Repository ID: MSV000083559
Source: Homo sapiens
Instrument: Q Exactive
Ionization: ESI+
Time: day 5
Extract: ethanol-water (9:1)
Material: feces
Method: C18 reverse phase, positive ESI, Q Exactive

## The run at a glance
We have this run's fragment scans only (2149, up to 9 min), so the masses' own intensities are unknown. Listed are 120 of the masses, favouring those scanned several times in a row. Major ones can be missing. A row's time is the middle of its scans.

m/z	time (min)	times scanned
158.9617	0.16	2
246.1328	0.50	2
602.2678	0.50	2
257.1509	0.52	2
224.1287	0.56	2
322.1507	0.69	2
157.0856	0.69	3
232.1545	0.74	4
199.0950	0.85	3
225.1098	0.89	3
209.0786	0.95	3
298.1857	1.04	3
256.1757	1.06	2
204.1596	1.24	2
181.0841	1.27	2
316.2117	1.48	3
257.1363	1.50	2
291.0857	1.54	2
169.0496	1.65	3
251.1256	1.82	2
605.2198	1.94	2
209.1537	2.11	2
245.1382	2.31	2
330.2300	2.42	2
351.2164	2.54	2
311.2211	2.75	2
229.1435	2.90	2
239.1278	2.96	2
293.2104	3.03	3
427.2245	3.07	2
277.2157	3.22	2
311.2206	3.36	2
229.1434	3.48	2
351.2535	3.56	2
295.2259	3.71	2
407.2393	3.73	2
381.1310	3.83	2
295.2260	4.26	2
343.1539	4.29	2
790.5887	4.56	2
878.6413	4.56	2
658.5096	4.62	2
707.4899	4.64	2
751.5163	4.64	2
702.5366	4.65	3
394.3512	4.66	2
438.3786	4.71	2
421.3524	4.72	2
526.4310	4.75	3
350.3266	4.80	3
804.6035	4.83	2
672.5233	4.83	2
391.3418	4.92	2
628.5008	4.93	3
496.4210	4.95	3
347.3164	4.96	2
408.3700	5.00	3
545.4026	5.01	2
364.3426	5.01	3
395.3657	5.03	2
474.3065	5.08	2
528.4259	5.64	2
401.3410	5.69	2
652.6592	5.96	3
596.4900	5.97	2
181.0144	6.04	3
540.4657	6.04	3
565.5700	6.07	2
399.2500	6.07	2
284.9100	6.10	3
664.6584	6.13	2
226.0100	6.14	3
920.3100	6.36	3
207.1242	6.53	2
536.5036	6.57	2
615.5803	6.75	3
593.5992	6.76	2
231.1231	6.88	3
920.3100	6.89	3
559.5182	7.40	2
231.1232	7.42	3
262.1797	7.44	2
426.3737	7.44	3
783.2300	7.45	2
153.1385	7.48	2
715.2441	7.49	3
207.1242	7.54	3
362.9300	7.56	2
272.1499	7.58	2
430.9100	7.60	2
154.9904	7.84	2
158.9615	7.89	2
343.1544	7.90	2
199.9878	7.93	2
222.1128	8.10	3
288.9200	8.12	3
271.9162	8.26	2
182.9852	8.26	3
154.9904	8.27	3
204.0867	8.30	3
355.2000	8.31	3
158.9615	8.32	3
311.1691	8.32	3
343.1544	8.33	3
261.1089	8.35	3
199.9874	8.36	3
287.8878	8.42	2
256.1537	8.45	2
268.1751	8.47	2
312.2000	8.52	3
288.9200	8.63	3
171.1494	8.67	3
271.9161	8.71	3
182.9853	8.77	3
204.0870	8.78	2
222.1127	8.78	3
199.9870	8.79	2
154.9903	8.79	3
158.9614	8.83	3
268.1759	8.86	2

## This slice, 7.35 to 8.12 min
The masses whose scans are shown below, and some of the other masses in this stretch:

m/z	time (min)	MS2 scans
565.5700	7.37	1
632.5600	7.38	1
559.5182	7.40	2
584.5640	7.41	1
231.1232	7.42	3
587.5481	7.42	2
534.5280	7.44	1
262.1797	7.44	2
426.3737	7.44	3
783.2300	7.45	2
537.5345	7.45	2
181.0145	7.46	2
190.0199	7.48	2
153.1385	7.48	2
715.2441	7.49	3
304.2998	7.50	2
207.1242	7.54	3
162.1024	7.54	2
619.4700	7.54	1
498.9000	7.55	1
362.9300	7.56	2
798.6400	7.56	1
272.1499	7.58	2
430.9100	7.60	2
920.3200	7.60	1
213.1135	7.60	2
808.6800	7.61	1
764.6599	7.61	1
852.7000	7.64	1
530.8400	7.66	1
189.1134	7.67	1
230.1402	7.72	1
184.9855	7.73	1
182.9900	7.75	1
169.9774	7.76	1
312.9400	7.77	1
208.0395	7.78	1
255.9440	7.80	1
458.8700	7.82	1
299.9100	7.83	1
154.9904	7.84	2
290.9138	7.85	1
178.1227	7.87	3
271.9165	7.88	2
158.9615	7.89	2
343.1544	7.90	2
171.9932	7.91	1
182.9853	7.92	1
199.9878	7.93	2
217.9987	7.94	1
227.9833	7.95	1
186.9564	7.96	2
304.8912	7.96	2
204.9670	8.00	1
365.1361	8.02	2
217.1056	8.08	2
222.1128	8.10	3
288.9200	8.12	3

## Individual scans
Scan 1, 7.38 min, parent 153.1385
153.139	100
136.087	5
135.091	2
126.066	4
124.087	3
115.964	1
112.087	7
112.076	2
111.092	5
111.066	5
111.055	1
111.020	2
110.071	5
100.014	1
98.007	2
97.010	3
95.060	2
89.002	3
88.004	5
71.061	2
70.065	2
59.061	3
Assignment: Best ion formula, uncertain: C9H17N2+. This scan alone may not settle the call.

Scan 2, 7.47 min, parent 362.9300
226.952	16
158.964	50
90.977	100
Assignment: Reads as salt cluster ion. (p = 0.97)

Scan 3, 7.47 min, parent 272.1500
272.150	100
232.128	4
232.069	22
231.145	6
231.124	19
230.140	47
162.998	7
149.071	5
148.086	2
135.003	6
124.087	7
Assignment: Best ion formula, uncertain: C14H18N5O+. This ion alone may not settle the call. (p = 0.82).
Peaks: 272.150 = C14H18N5O+ (precursor) | 231.124 = C12H15N4O+ loss of C2H3N | 230.140 = C12H16N5+ loss of C2H2O | 149.071 = C8H9N2O+ | 148.086 = C8H10N3+ | 124.087 = C6H10N3+

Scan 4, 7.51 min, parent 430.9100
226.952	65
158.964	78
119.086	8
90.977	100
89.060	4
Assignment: Reads as salt cluster ion. (p = 0.80)

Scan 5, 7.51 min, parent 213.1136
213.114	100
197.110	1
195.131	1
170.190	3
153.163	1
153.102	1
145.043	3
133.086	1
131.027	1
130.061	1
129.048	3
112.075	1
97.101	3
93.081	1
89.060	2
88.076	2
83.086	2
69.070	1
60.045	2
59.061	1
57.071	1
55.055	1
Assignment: Best ion formula, uncertain: C12H13N4+. This ion alone may not settle the call.

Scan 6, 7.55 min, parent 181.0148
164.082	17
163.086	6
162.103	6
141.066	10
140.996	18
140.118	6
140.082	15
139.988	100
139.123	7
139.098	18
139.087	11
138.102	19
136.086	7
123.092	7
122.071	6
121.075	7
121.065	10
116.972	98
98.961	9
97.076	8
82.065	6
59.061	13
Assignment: Probably not a sample metabolite as such: nickel adduct ion, NiC6H9N3+. (p = 0.54)

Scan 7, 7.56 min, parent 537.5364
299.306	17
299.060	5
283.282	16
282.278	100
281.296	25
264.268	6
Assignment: [M+H]+ of C34H68N2O2; a weak lead is N-[2-(hexadecanoylamino)ethyl]hexadecanamide, CCCCCCCCCCCCCCCC(=O)NCCNC(=O)CCCCCCCCCCCCCCC or something close to it. (p = 0.67).
Peaks: 299.306 = C18H39N2O+ | 282.278 = C18H36NO+ | 281.296 = C18H37N2+ | 264.268 = C18H34N+

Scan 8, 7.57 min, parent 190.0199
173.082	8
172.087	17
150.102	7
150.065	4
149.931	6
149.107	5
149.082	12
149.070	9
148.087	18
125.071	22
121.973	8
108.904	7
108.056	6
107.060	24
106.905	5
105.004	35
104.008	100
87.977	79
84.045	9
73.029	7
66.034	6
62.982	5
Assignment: No confident match or formula.

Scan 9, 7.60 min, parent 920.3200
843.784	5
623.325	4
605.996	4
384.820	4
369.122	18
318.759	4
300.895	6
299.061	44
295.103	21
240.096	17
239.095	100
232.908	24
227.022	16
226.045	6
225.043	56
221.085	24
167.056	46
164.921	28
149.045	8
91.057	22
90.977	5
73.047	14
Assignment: Reads as siloxane background ion. (p = 0.95)

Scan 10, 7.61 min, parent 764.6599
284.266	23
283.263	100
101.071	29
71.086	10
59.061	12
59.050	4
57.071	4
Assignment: Low-mass fragments fit 101.071 C4H9N2O+, 71.086 C5H11+, 59.061 C2H7N2+.

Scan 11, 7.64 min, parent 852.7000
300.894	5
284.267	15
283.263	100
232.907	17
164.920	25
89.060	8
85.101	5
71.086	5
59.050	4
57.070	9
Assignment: Low-mass fragments fit 89.060 C4H9O2+, 85.101 C6H13+, 71.086 C5H11+, 57.070 C4H9+.

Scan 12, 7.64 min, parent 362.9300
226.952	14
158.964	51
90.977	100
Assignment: Reads as salt cluster ion. (p = 0.97)

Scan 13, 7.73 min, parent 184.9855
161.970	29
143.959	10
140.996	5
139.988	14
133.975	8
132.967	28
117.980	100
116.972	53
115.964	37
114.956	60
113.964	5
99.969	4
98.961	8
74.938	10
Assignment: Reads as inorganic or metal-containing ion. (p = 0.80)

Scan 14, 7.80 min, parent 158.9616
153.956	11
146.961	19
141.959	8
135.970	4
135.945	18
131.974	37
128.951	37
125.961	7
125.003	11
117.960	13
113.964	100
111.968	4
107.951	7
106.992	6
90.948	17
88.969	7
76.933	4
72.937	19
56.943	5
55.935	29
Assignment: Reads as salt cluster ion. (p = 0.80)

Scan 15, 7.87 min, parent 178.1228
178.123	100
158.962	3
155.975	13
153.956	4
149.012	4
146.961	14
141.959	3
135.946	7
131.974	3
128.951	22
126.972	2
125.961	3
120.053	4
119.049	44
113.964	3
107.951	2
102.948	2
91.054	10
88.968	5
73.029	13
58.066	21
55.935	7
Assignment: [M]+ of C11H16NO; a weak lead is trimethyl(phenacyl)azanium, C[N+](C)(C)CC(=O)c1ccccc1 or something close to it.

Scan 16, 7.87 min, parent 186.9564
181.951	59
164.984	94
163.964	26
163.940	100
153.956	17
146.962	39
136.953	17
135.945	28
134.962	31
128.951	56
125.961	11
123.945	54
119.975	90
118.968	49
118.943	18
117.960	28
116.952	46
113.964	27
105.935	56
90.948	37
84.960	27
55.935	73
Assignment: Reads as inorganic or metal-containing ion. (p = 0.80)

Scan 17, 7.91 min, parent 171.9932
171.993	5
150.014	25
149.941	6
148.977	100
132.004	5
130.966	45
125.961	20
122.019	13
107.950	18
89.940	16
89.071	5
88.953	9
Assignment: Reads as inorganic or metal-containing ion. (p = 0.80)

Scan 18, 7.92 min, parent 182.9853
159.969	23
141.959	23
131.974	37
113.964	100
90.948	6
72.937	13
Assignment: Reads as inorganic or metal-containing ion. (p = 0.80)

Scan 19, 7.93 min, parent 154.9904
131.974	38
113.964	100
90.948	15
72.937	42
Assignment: Reads as inorganic or metal-containing ion. (p = 0.80)

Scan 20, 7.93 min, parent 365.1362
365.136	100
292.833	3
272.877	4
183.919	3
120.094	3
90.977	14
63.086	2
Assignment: Composition C20H22NaO5+; not identified further. This ion alone may not settle the call.

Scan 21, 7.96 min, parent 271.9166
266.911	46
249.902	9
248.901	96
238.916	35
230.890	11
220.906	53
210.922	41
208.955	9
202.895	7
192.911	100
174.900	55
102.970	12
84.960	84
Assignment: Reads as inorganic or metal-containing ion. (p = 0.80)

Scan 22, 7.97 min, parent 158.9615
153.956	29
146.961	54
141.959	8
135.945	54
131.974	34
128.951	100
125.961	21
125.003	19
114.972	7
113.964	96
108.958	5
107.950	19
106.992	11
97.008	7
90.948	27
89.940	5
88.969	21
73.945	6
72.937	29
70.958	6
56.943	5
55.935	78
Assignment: Reads as salt cluster ion. (p = 0.80)

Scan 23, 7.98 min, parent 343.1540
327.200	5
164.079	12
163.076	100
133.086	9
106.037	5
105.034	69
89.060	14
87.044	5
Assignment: Tentatively Di(propylene glycol) dibenzoate, CC(COCC(C)OC(=O)c1ccccc1)OC(=O)c1ccccc1 (C20H22O5, [M+H]+). (p = 0.60). Class: Benzene and substituted derivatives.
Peaks: 163.076 = C10H11O2+ | 105.034 = C7H5O+ | 87.044 = C4H7O2+
Structure candidates for C20H22O5 [M+H]+, most likely first: Di(propylene glycol) dibenzoate, CC(COCC(C)OC(=O)c1ccccc1)OC(=O)c1ccccc1, p=0.60 | 2-(2-benzoyloxypropoxy)propyl benzoate, CC(COC(=O)c1ccccc1)OCC(C)OC(=O)c1ccccc1, p=0.11 | 3-(3-benzoyloxypropoxy)propyl benzoate, O=C(OCCCOCCCOC(=O)c1ccccc1)c1ccccc1, p=0.10 | 2-(1-benzoyloxypropan-2-yloxy)propyl benzoate, CC(COC(=O)c1ccccc1)OC(C)COC(=O)c1ccccc1, p=0.09 | not listed, p=0.10

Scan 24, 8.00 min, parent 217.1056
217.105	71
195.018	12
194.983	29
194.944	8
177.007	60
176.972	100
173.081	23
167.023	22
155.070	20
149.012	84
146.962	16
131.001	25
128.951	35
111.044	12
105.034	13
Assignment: Best ion formula, uncertain: C9H14N4NaO+. This scan alone may not settle the call. Some main peaks are unassigned, so the spectrum may be mixed.

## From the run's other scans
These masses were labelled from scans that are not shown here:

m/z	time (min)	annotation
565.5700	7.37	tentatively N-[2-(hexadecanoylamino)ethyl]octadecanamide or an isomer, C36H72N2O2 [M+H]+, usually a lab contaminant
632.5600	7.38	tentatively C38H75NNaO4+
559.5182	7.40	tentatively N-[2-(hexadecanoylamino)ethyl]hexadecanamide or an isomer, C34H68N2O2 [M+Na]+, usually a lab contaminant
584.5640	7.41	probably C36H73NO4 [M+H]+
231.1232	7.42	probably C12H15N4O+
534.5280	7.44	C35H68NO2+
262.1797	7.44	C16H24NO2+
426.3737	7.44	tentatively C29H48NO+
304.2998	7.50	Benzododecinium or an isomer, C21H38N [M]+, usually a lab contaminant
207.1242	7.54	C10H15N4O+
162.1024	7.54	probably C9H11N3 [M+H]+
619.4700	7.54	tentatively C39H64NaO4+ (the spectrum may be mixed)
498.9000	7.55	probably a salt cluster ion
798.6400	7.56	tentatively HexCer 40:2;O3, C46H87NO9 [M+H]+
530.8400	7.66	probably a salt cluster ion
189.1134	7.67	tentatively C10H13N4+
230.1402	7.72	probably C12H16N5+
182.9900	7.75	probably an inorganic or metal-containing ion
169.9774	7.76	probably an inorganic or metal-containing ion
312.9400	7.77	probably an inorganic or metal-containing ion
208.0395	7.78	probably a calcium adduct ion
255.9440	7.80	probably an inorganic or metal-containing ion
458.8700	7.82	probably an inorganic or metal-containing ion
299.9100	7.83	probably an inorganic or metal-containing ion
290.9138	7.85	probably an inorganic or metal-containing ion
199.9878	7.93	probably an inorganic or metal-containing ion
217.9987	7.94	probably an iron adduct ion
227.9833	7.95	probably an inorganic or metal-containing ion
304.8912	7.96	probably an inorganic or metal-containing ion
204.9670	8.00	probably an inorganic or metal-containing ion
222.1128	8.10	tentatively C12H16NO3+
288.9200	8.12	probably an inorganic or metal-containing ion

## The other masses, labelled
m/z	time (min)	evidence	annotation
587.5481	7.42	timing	probably [M+Na]+ of the molecule that gives 565.5700 (tentatively N-[2-(hexadecanoylamino)ethyl]octadecanamide or an isomer), usually a lab contaminant
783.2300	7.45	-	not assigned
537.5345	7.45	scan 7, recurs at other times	tentatively N-[2-(hexadecanoylamino)ethyl]hexadecanamide or an isomer, C34H68N2O2 [M+H]+, usually a lab contaminant (perhaps background, or a peak's tail)
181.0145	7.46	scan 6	probably a nickel adduct ion
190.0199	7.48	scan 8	not assigned
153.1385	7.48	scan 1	tentatively C9H17N2+
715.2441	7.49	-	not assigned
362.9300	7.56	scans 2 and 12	probably a salt cluster ion
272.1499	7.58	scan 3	tentatively C14H18N5O+
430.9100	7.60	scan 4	probably a salt cluster ion
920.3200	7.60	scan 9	probably a siloxane background ion
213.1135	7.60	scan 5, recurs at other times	tentatively C12H13N4+ (perhaps background, or a peak's tail)
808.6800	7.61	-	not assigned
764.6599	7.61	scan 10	not assigned
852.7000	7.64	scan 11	not assigned
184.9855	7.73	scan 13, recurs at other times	probably an inorganic or metal-containing ion (perhaps background, or a peak's tail)
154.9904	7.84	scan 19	probably an inorganic or metal-containing ion
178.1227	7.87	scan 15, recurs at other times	tentatively trimethyl(phenacyl)azanium or an isomer, C11H16NO [M]+ (perhaps background, or a peak's tail)
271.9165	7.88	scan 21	probably an inorganic or metal-containing ion
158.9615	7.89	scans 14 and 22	probably a salt cluster ion
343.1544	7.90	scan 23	tentatively Di(propylene glycol) dibenzoate, C20H22O5 [M+H]+, usually a lab contaminant
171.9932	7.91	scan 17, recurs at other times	probably an inorganic or metal-containing ion (perhaps background, or a peak's tail)
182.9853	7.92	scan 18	probably an inorganic or metal-containing ion
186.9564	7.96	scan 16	probably an inorganic or metal-containing ion
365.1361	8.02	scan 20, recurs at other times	probably C20H22NaO5+ (perhaps background, or a peak's tail)
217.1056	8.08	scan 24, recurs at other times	tentatively C9H14N4NaO+ (the spectrum may be mixed) (perhaps background, or a peak's tail)

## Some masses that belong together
- At 7.37 min, 2 masses probably come from one molecule, tentatively N-[2-(hexadecanoylamino)ethyl]octadecanamide or an isomer (C36H72N2O2), usually a lab contaminant: 565.5700 [M+H]+ and 587.5481 [M+Na]+.